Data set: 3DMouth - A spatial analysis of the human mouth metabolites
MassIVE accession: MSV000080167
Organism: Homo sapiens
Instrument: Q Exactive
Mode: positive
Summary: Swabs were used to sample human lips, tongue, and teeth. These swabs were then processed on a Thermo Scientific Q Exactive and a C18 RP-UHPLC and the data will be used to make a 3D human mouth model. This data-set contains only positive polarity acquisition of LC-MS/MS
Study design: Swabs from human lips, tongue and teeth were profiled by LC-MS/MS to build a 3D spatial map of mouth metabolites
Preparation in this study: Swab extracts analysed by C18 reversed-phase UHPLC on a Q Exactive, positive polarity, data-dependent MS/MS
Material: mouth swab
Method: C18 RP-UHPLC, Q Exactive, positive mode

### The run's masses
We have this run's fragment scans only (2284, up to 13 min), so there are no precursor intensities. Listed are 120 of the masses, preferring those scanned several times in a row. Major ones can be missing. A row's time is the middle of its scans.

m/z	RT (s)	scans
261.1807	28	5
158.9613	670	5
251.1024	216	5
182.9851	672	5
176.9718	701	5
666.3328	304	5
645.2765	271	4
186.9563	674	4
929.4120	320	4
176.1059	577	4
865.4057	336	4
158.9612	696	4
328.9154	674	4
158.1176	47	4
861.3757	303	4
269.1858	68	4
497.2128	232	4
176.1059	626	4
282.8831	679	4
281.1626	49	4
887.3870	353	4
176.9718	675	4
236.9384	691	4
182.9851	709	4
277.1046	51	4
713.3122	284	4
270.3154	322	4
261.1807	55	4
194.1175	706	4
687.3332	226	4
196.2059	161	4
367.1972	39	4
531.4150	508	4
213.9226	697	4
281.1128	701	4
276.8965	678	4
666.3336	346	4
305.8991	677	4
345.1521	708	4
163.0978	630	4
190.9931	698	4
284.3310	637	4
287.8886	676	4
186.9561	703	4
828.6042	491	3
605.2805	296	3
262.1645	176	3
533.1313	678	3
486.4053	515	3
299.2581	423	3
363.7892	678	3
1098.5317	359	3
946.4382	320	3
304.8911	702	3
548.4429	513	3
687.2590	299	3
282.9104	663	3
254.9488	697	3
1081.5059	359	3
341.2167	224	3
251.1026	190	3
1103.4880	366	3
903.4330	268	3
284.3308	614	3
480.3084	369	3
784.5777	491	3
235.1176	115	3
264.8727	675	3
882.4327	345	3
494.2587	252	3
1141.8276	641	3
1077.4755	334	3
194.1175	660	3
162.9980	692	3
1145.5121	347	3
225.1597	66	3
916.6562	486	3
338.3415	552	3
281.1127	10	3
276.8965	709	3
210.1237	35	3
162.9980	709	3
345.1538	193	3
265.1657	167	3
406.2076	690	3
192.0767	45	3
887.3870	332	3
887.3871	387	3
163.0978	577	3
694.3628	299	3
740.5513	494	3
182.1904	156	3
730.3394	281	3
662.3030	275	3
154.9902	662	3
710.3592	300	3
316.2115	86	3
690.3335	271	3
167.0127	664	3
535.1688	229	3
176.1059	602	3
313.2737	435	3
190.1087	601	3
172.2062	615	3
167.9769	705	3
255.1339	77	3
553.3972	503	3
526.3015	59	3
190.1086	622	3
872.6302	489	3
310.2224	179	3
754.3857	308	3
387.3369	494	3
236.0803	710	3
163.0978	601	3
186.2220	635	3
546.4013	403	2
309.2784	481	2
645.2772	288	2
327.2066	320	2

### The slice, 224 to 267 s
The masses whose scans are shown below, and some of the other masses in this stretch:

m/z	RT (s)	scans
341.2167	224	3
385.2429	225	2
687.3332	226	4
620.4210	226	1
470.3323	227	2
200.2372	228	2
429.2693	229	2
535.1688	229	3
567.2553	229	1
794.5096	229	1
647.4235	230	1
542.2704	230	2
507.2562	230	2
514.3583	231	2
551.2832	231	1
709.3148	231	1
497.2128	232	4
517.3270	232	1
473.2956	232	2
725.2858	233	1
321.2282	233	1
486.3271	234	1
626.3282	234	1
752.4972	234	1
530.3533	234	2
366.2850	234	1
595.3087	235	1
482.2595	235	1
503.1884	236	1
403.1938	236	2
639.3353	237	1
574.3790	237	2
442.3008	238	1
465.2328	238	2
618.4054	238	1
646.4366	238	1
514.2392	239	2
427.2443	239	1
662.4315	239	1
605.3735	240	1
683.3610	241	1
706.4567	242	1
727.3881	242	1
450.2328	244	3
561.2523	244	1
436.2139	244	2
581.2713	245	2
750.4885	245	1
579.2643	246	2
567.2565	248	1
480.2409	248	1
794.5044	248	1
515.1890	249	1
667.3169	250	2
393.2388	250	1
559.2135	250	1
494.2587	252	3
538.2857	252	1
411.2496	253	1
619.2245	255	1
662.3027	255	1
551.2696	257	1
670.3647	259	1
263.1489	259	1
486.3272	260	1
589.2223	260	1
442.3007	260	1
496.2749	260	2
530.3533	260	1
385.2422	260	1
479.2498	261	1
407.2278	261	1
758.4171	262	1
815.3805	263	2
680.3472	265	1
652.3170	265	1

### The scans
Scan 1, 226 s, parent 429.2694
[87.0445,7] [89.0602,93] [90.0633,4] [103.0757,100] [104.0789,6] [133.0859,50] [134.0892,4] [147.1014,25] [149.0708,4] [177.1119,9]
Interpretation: Likely nonaethylene glycol monomethyl ether, COCCOCCOCCOCCOCCOCCOCCOCCOCCO (C19H40O10, [M+H]+). (p = 0.76).
Assigned peaks:
- 177.1119 = C8H17O4+
- 147.1014 = C7H15O3+ (piece *CCOCCOCCOC)
- 133.0859 = C6H13O3+
- 103.0757 = C5H11O2+ (piece *CCOCCOC)
- 89.0602 = C4H9O2+
- 87.0445 = C4H7O2+
Possible structures for C19H40O10 [M+H]+ (probability):
- nonaethylene glycol monomethyl ether, COCCOCCOCCOCCOCCOCCOCCOCCOCCO (0.76)
- something else (0.24)

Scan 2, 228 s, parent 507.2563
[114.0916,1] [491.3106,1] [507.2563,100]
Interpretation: Composition C22H44KO10+; not identified further. Another ion of the same compound would help confirm this.

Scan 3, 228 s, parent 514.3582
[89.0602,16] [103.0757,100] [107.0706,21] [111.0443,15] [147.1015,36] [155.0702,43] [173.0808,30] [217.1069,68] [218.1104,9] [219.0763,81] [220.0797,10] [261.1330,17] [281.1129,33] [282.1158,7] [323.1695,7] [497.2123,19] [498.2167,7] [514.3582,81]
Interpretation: Small ions: 107.0706 C4H11O3+, 89.0602 C4H9O2+.

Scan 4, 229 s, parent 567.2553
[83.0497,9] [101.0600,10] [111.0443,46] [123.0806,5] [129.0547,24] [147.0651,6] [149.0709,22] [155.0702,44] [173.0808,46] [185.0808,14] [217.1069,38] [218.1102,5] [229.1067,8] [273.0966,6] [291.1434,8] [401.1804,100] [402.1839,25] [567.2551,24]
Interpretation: Small ions: 83.0497 C5H7O+. Formula candidates: C27H39N2O11+ 0.34.

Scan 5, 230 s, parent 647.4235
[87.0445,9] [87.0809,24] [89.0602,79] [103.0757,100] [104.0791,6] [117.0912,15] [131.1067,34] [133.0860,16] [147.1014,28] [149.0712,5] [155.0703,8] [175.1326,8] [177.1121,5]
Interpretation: Tentative composition C30H63O14+. (p = 0.55).
Assigned peaks:
- 177.1121 = C8H17O4+
- 175.1326 = C9H19O3+
- 147.1014 = C7H15O3+
- 133.0860 = C6H13O3+
- 131.1067 = C7H15O2+
- 117.0912 = C6H13O2+
- 103.0757 = C5H11O2+
- 89.0602 = C4H9O2+
- 87.0809 = C5H11O+
- 87.0445 = C4H7O2+
Possible structures for C30H62O14 [M+H]+ (probability):
- CCCOCCOCCOCCOCCOCCOCCOCCOCCOCCOCCOCCOCCOCCOC (0.08)
- COCCOCCOCCOCCOCCOCCOCCOCCOCCOCCOCCOCCOCCOC(C)C (in silico) (0.04)
- something else (0.88)

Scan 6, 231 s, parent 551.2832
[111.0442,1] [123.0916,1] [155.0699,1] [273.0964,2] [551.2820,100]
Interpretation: Ion C24H48KO11+, likely [M+K]+ of C24H48O11; structure open. Another ion of the same compound would help confirm this. (p = 0.87).
Assigned peaks:
- 551.2820 = C24H48KO11+ (precursor)
- 273.0964 = C12H17O7+
- 111.0442 = C6H7O2+

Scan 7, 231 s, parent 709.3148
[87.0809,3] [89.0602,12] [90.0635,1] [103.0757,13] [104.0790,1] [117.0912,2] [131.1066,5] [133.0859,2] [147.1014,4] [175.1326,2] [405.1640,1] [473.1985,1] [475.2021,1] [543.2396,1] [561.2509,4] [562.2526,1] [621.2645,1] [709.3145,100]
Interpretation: Tentative composition C32H50N2NaO14+. Another ion of the same compound would help confirm this. (p = 0.83).
Assigned peaks:
- 709.3145 = C32H50N2NaO14+ (precursor)
- 475.2021 = C18H35O14+
- 175.1326 = C9H19O3+
- 147.1014 = C7H15O3+
- 133.0859 = C6H13O3+
- 131.1066 = C7H15O2+
- 117.0912 = C6H13O2+
- 103.0757 = C5H11O2+
- 89.0602 = C4H9O2+
- 87.0809 = C5H11O+

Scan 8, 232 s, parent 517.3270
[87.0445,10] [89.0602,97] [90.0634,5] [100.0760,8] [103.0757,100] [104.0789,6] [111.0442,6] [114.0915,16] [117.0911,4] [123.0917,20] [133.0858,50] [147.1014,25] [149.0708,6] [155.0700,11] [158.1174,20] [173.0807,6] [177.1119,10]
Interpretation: Small ions: 123.0917 C7H11N2+, 89.0602 C4H9O2+, 87.0445 C4H7O2+. Formula candidates: C29H45N2O6+ 0.23.

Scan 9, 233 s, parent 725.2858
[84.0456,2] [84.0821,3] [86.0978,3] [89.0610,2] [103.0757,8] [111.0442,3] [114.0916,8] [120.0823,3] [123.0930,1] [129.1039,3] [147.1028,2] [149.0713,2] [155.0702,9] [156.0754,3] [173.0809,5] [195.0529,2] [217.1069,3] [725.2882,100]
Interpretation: Small ions: 147.1028 C7H15O3+, 123.0930 C7H11N2+, 89.0610 C4H9O2+, 84.0456 C4H6NO+.

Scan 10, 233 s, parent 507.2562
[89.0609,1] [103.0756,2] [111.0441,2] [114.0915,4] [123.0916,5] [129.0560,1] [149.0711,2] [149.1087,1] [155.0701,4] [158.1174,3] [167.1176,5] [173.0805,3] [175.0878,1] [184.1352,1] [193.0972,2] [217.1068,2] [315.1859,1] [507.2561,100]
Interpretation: Composition C22H44KO10+; not identified further. Another ion of the same compound would help confirm this.

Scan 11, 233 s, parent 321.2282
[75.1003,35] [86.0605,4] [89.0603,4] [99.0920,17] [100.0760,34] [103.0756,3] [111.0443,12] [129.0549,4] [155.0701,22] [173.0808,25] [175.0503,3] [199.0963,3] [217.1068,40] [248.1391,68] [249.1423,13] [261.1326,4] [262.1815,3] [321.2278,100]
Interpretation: Tentatively CCN(CC)C(=O)Nc1ccc(C)c(NC(=O)N(CC)CC)c1 or a related isomer (C17H28N4O2, [M+H]+). (p = 0.50).
Assigned peaks:
- 321.2278 = C17H29N4O2+ (precursor)
- 262.1815 = C16H24NO2+
- 248.1391 = C13H18N3O2+
- 175.0503 = C9H7N2O2+
- 111.0443 = C6H7O2+
- 103.0756 = C5H11O2+
- 100.0760 = C5H10NO+
- 99.0920 = C5H11N2+
- 86.0605 = C4H8NO+
Possible structures for C17H28N4O2 [M+H]+ (probability):
- CCN(CC)C(=O)Nc1ccc(C)c(NC(=O)N(CC)CC)c1 (0.31)
- CCN(CC)C(=O)Nc1cccc(NC(=O)N(CC)CC)c1C (0.04)
- something else (0.65)

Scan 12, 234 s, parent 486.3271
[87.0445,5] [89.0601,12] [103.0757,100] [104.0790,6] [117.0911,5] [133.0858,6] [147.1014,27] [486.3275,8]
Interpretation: Tentatively C=CCOCCOCCOCCOCCOCCOCCOCCOCCOCCOC (C22H44O10, [M+NH4]+). (p = 0.59).
Assigned peaks:
- 486.3275 = C22H48NO10+ (precursor)
- 147.1014 = C7H15O3+
- 133.0858 = C6H13O3+
- 117.0911 = C6H13O2+
- 103.0757 = C5H11O2+
- 89.0601 = C4H9O2+
- 87.0445 = C4H7O2+
Possible structures for C22H44O10 [M+NH4]+ (probability):
- C=CCOCCOCCOCCOCCOCCOCCOCCOCCOCCOC (0.59)
- something else (0.41)

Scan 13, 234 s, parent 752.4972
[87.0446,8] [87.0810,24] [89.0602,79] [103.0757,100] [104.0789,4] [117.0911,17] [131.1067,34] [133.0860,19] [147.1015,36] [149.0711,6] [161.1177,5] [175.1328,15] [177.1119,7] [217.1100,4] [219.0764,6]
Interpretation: Ion C34H74NO16+, likely [M+NH4]+ of C34H70O16; structure open. (p = 0.84).
Assigned peaks:
- 177.1119 = C8H17O4+
- 175.1328 = C9H19O3+
- 161.1177 = C8H17O3+
- 147.1015 = C7H15O3+
- 133.0860 = C6H13O3+
- 131.1067 = C7H15O2+
- 117.0911 = C6H13O2+
- 103.0757 = C5H11O2+
- 89.0602 = C4H9O2+
- 87.0810 = C5H11O+
- 87.0446 = C4H7O2+
Possible structures for C34H70O16 [M+NH4]+ (probability):
- CCCOCCOCCOCCOCCOCCOCCOCCOCCOCCOCCOCCOCCOCCOCCOCCOC (0.24)
- COCCOCCOCCOCCOCCOCCOCCOCCOCCOCCOCCOCCOCCOCCOCCOC(C)C (in silico) (0.05)
- something else (0.71)

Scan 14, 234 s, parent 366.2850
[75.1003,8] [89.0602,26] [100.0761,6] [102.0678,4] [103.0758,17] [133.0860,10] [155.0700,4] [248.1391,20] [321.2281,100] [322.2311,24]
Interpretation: Tentative composition C18H40NO6+. The call may need more than this one scan. (p = 0.53).
Assigned peaks:
- 321.2281 = C16H33O6+
- 133.0860 = C6H13O3+
- 103.0758 = C5H11O2+
- 89.0602 = C4H9O2+

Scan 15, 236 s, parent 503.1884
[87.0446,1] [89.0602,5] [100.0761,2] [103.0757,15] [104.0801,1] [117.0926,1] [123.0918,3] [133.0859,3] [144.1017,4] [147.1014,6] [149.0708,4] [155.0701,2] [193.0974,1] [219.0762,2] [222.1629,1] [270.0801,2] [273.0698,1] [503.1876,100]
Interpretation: Ion C21H36KO11+, likely [M+K]+ of C21H36O11; structure open. Another ion of the same compound would help confirm this. (p = 0.85).
Assigned peaks:
- 503.1876 = C21H36KO11+ (precursor)
- 273.0698 = C17H14KO+
- 270.0801 = C18H15K+•
- 147.1014 = C7H15O3+
- 133.0859 = C6H13O3+
- 103.0757 = C5H11O2+
- 89.0602 = C4H9O2+
- 87.0446 = C4H7O2+

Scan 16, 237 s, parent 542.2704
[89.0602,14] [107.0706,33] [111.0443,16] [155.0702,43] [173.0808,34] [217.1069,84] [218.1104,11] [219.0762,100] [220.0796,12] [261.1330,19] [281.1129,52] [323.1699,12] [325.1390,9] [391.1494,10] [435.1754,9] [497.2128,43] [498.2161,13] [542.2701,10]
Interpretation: Precursor loses C2H7N to 497.2128. Small ions: 107.0706 C4H11O3+, 89.0602 C4H9O2+.

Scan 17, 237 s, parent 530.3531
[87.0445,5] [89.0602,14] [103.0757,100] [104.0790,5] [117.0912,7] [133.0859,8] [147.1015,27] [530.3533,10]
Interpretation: Appears at about the same time as scan 6, and together they fit one molecule, C24H48O11, as [M+K]+ there and [M+NH4]+ here. Tentatively C=CCOCCOCCOCCOCCOCCOCCOCCOCCOCCOCCOC (C24H48O11, [M+NH4]+). (p = 0.55).
Assigned peaks:
- 530.3533 = C24H52NO11+ (precursor)
- 147.1015 = C7H15O3+
- 133.0859 = C6H13O3+
- 117.0912 = C6H13O2+
- 103.0757 = C5H11O2+
- 89.0602 = C4H9O2+
- 87.0445 = C4H7O2+
Possible structures for C24H48O11 [M+NH4]+ (probability):
- C=CCOCCOCCOCCOCCOCCOCCOCCOCCOCCOCCOC (0.55)
- C=COCCCOCCOCCOCCOCCOCCOCCOCCOCCOCCOC (0.03)
- something else (0.42)

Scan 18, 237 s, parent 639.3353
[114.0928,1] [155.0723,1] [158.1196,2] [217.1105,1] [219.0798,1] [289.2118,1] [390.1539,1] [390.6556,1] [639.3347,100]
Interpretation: Composition C28H56KO13+; not identified further. Another ion of the same compound would help confirm this.

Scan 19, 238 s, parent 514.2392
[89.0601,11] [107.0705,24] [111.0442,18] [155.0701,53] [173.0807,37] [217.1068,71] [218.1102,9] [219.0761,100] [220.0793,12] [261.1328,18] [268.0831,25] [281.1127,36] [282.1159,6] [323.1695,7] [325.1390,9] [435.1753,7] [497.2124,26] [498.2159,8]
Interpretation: Tentative composition C23H36N3O10+. (p = 0.53).
Assigned peaks:
- 497.2124 = C23H33N2O10+
- 435.1753 = C21H27N2O8+
- 325.1390 = C15H21N2O6+
- 323.1695 = C14H27O8+
- 281.1127 = C13H17N2O5+
- 268.0831 = C12H14NO6+
- 261.1328 = C12H21O6+
- 219.0761 = C11H11N2O3+
- 217.1068 = C10H17O5+
- 111.0442 = C6H7O2+
- 107.0705 = C4H11O3+
- 89.0601 = C4H9O2+

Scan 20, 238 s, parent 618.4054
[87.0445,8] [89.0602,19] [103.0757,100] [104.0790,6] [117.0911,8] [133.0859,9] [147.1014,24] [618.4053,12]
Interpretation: Tentatively C=CCOCCOCCOCCOCCOCCOCCOCCOCCOCCOCCOCCOCCOC (C28H56O13, [M+NH4]+). (p = 0.56).
Assigned peaks:
- 618.4053 = C28H60NO13+ (precursor)
- 147.1014 = C7H15O3+
- 133.0859 = C6H13O3+
- 117.0911 = C6H13O2+
- 103.0757 = C5H11O2+
- 89.0602 = C4H9O2+
- 87.0445 = C4H7O2+
Possible structures for C28H56O13 [M+NH4]+ (probability):
- C=CCOCCOCCOCCOCCOCCOCCOCCOCCOCCOCCOCCOCCOC (0.56)
- COCCOCCOCCOCCOCCOCCOCCOCCOCCOCCOCCOC1CCCCO1 (0.05)
- C=COCCCOCCOCCOCCOCCOCCOCCOCCOCCOCCOCCOCCOC (0.03)
- something else (0.36)

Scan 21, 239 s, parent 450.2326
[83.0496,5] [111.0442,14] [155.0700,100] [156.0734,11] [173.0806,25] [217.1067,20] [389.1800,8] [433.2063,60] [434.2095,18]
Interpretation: Likely 1,4,7,14,17,20-hexaoxacyclohexacosane-8,13,21,26-tetrone, O=C1CCCCC(=O)OCCOCCOC(=O)CCCCC(=O)OCCOCCO1 (C20H32O10, [M+NH4]+). (p = 0.74). Likely class: Carboxylic acids and derivatives.
Assigned peaks:
- 433.2063 = C20H33O10+
- 389.1800 = C18H29O9+
- 217.1067 = C10H17O5+
- 111.0442 = C6H7O2+
- 83.0496 = C5H7O+
Possible structures for C20H32O10 [M+NH4]+ (probability):
- 1,4,7,14,17,20-hexaoxacyclohexacosane-8,13,21,26-tetrone, O=C1CCCCC(=O)OCCOCCOC(=O)CCCCC(=O)OCCOCCO1 (0.74)
- something else (0.26)

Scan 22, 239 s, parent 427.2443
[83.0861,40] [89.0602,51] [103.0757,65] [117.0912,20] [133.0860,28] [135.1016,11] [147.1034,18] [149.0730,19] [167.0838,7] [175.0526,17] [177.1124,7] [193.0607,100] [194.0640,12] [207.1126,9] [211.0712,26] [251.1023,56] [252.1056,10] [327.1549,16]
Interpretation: Tentative composition C21H35N2O7+. (p = 0.81).
Assigned peaks:
- 327.1549 = C15H23N2O6+
- 251.1023 = C12H15N2O4+
- 211.0712 = C9H11N2O4+
- 207.1126 = C11H15N2O2+
- 193.0607 = C9H9N2O3+
- 177.1124 = C8H17O4+
- 135.1016 = C6H15O3+
- 133.0860 = C6H13O3+
- 117.0912 = C6H13O2+
- 103.0757 = C5H11O2+
- 89.0602 = C4H9O2+
- 83.0861 = C6H11+

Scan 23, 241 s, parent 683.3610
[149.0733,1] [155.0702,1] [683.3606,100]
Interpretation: Ion C30H60KO14+, likely [M+K]+ of C30H60O14; structure open. Another ion of the same compound would help confirm this. (p = 0.89).
Assigned peaks:
- 683.3606 = C30H60KO14+ (precursor)
- 149.0733 = C8H14K+

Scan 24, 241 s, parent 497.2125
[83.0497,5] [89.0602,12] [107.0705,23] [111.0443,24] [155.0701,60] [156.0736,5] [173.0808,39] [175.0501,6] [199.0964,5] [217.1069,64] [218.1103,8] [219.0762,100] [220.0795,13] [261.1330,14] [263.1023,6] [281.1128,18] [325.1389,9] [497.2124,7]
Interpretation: Probably not a sample metabolite as such: magnesium adduct ion, MgC17H37N4O9S+. (p = 0.82)

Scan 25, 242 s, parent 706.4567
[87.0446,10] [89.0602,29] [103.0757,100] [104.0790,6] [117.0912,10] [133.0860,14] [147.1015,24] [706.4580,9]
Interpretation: Tentative composition C32H68NO15+. (p = 0.78).
Assigned peaks:
- 706.4580 = C32H68NO15+ (precursor)
- 147.1015 = C7H15O3+
- 133.0860 = C6H13O3+
- 117.0912 = C6H13O2+
- 103.0757 = C5H11O2+
- 89.0602 = C4H9O2+
- 87.0446 = C4H7O2+

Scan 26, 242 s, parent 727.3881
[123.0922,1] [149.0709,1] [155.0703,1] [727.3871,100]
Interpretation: Tentative composition C32H64KO15+. Another ion of the same compound would help confirm this.

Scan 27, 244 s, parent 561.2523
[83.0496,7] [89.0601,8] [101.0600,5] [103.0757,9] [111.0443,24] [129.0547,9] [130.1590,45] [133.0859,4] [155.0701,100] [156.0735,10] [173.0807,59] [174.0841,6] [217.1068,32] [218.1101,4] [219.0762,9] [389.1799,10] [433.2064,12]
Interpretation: Ion C24H42NaO13+, likely [M+Na]+ of C24H42O13; structure open. Another ion of the same compound would help confirm this. (p = 0.78).
Assigned peaks:
- 217.1068 = C10H17O5+
- 133.0859 = C6H13O3+
- 129.0547 = C6H9O3+
- 111.0443 = C6H7O2+
- 103.0757 = C5H11O2+
- 101.0600 = C5H9O2+
- 89.0601 = C4H9O2+
- 83.0496 = C5H7O+

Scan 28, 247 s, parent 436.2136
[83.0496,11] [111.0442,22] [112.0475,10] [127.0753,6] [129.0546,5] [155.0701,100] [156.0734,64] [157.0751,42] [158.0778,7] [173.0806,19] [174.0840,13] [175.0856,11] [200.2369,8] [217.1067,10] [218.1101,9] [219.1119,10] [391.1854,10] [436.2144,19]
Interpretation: Probably not a sample metabolite as such: magnesium adduct ion, MgC16H34N3O9+. (p = 0.76)

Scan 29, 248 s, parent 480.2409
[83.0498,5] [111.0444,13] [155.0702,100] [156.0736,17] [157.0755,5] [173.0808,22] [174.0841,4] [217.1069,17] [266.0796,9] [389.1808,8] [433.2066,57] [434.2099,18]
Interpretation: Tentative composition C21H38NO11+. (p = 0.60).
Assigned peaks:
- 433.2066 = C20H33O10+
- 389.1808 = C18H29O9+
- 217.1069 = C10H17O5+
- 111.0444 = C6H7O2+
- 83.0498 = C5H7O+

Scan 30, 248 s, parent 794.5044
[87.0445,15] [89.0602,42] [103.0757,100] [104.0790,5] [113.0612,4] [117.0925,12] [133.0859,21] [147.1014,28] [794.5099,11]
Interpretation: Tentative composition C36H76NO17+. (p = 0.78).
Assigned peaks:
- 794.5099 = C36H76NO17+ (precursor)
- 147.1014 = C7H15O3+
- 133.0859 = C6H13O3+
- 103.0757 = C5H11O2+
- 89.0602 = C4H9O2+
- 87.0445 = C4H7O2+
Possible structures for C36H72O17 [M+NH4]+ (probability):
- C=CCOCCOCCOCCOCCOCCOCCOCCOCCOCCOCCOCCOCCOCCOCCOCCOCCOC (0.39)
- C=COCCCOCCOCCOCCOCCOCCOCCOCCOCCOCCOCCOCCOCCOCCOCCOCCOC (0.06)
- something else (0.55)

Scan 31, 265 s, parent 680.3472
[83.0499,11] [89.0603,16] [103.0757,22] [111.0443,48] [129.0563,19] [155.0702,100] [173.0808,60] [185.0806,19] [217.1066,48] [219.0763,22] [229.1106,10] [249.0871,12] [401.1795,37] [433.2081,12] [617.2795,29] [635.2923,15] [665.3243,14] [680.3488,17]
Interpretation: Ion C37H43FN9O3+; neutral C37H42FN9O3, RDBE 21; structure open.
Assigned peaks:
- 680.3488 = C37H43FN9O3+ (precursor)
- 665.3243 = C36H40FN9O3+•
- 635.2923 = C35H36FN8O3+
- 617.2795 = C35H34FN8O2+
- 229.1106 = C9H14FN4O2+
- 217.1066 = C9H11N7+•
- 129.0563 = C4H6FN4+
- 111.0443 = C6H7O2+
- 103.0757 = C5H11O2+
- 83.0499 = C5H7O+

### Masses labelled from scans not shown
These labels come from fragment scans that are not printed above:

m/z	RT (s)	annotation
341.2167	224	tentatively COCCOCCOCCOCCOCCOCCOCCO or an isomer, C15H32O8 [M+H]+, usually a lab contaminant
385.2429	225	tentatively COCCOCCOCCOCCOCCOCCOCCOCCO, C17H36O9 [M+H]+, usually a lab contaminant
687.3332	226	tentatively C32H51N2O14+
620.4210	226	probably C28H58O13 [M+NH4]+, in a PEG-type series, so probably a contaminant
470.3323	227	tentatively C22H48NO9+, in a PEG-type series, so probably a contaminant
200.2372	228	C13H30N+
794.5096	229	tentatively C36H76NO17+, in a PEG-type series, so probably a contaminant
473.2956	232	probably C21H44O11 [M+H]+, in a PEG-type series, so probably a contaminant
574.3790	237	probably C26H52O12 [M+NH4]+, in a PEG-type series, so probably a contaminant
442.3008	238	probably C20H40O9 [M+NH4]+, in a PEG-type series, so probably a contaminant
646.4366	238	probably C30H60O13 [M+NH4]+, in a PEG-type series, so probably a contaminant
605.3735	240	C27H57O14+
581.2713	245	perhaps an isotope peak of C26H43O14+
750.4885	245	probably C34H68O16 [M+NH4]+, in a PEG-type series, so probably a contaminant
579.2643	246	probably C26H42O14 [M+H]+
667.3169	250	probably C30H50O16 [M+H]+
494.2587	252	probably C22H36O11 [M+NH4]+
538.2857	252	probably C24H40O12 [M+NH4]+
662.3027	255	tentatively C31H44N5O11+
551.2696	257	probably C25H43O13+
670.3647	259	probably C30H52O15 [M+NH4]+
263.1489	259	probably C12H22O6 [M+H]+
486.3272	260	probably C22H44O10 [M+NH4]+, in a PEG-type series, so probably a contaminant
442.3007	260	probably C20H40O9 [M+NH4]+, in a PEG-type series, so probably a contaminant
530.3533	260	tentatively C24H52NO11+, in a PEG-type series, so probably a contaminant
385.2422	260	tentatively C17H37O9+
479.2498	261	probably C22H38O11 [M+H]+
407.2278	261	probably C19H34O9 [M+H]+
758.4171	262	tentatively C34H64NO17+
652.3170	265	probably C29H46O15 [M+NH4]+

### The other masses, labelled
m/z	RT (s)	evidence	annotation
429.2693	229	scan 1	likely nonaethylene glycol monomethyl ether, C19H40O10 [M+H]+, usually a lab contaminant
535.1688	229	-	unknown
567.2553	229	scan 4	unknown
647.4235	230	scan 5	tentatively C30H63O14+
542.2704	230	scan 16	unknown
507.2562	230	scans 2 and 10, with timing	probably [M+K]+ of the molecule that gives 486.3271 (tentatively C=CCOCCOCCOCCOCCOCCOCCOCCOCCOCCOC), usually a lab contaminant
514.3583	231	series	probably a PEG-type polymer or detergent, in a series with steps of C2H4O
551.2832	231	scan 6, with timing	probably [M+K]+ of the molecule that gives 530.3533 (tentatively C=CCOCCOCCOCCOCCOCCOCCOCCOCCOCCOCCOC), usually a lab contaminant
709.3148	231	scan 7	tentatively C32H50N2NaO14+
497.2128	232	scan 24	probably a magnesium adduct ion
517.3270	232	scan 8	unknown
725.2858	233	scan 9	unknown
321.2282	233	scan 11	tentatively CCN(CC)C(=O)Nc1ccc(C)c(NC(=O)N(CC)CC)c1 or an isomer, C17H28N4O2 [M+H]+
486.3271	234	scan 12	tentatively C=CCOCCOCCOCCOCCOCCOCCOCCOCCOCCOC, C22H44O10 [M+NH4]+, usually a lab contaminant
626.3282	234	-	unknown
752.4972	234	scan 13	probably C34H70O16 [M+NH4]+
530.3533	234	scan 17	tentatively C=CCOCCOCCOCCOCCOCCOCCOCCOCCOCCOCCOC, C24H48O11 [M+NH4]+, usually a lab contaminant
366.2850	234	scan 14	tentatively C18H40NO6+
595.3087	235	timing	probably [M+K]+ of the molecule that gives 574.3790 (C26H52O12), in a PEG-type series, so probably a contaminant
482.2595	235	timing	probably [M+NH4]+ of the molecule that gives 503.1884 (C21H36O11)
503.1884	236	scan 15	probably C21H36O11 [M+K]+
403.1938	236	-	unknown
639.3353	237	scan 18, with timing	probably [M+K]+ of the molecule that gives 618.4054 (tentatively C=CCOCCOCCOCCOCCOCCOCCOCCOCCOCCOCCOCCOCCOC), usually a lab contaminant
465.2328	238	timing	probably [M+H]+ of the molecule that gives 503.1884 (C21H36O11)
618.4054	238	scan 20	tentatively C=CCOCCOCCOCCOCCOCCOCCOCCOCCOCCOCCOCCOCCOC, C28H56O13 [M+NH4]+, usually a lab contaminant
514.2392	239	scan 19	tentatively C23H36N3O10+
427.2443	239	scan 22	tentatively C21H35N2O7+
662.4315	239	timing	probably [M+NH4]+ of the molecule that gives 683.3610 (C30H60O14), in a PEG-type series, so probably a contaminant
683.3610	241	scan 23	probably C30H60O14 [M+K]+, in a PEG-type series, so probably a contaminant
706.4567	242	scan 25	tentatively C32H68NO15+, in a PEG-type series, so probably a contaminant
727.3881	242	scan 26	tentatively C32H64KO15+, in a PEG-type series, so probably a contaminant
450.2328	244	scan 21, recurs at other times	likely 1,4,7,14,17,20-hexaoxacyclohexacosane-8,13,21,26-tetrone, C20H32O10 [M+NH4]+, usually a lab contaminant (perhaps background, or a peak's tail)
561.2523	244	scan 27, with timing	probably C24H42O13 [M+Na]+, though it may just be [M+H-H2O]+ of the molecule that gives 579.2643 (C26H42O14)
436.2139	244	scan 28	probably a magnesium adduct ion
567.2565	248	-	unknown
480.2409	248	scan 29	tentatively C21H38NO11+
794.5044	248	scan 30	tentatively C36H76NO17+, in a PEG-type series, so probably a contaminant
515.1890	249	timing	probably [M+K]+ of the molecule that gives 494.2587 (C22H36O11)
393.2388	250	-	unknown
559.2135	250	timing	probably [M+K]+ of the molecule that gives 538.2857 (C24H40O12)
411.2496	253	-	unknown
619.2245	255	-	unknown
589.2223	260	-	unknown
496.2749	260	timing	probably [M+NH4]+ of the molecule that gives 479.2498 (C22H38O11)
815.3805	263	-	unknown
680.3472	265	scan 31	C37H43FN9O3+

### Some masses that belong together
- At 234 s, 2 masses probably come from one molecule, tentatively C=CCOCCOCCOCCOCCOCCOCCOCCOCCOCCOC (C22H44O10), usually a lab contaminant: 486.3271 [M+NH4]+ and 507.2562 [M+K]+.
- At 234 s, 2 masses probably come from one molecule, tentatively C=CCOCCOCCOCCOCCOCCOCCOCCOCCOCCOCCOC (C24H48O11), usually a lab contaminant: 530.3533 [M+NH4]+ and 551.2832 [M+K]+.
- At 236 s, 3 masses probably come from one molecule, C21H36O11: 503.1884 [M+K]+, 465.2328 [M+H]+ and 482.2595 [M+NH4]+.
- At 237 s, 2 masses probably come from one molecule, C26H52O12, in a PEG-type series, so probably a contaminant: 574.3790 [M+NH4]+ and 595.3087 [M+K]+.
- At 238 s, 2 masses probably come from one molecule, tentatively C=CCOCCOCCOCCOCCOCCOCCOCCOCCOCCOCCOCCOCCOC (C28H56O13), usually a lab contaminant: 618.4054 [M+NH4]+ and 639.3353 [M+K]+.
- At 241 s, 2 masses probably come from one molecule, C30H60O14, in a PEG-type series, so probably a contaminant: 683.3610 [M+K]+ and 662.4315 [M+NH4]+.
- At 252 s, 2 masses probably come from one molecule, C22H36O11: 494.2587 [M+NH4]+ and 515.1890 [M+K]+.
- At 252 s, 2 masses probably come from one molecule, C24H40O12: 538.2857 [M+NH4]+ and 559.2135 [M+K]+.
- At 261 s, 2 masses probably come from one molecule, C22H38O11: 479.2498 [M+H]+ and 496.2749 [M+NH4]+.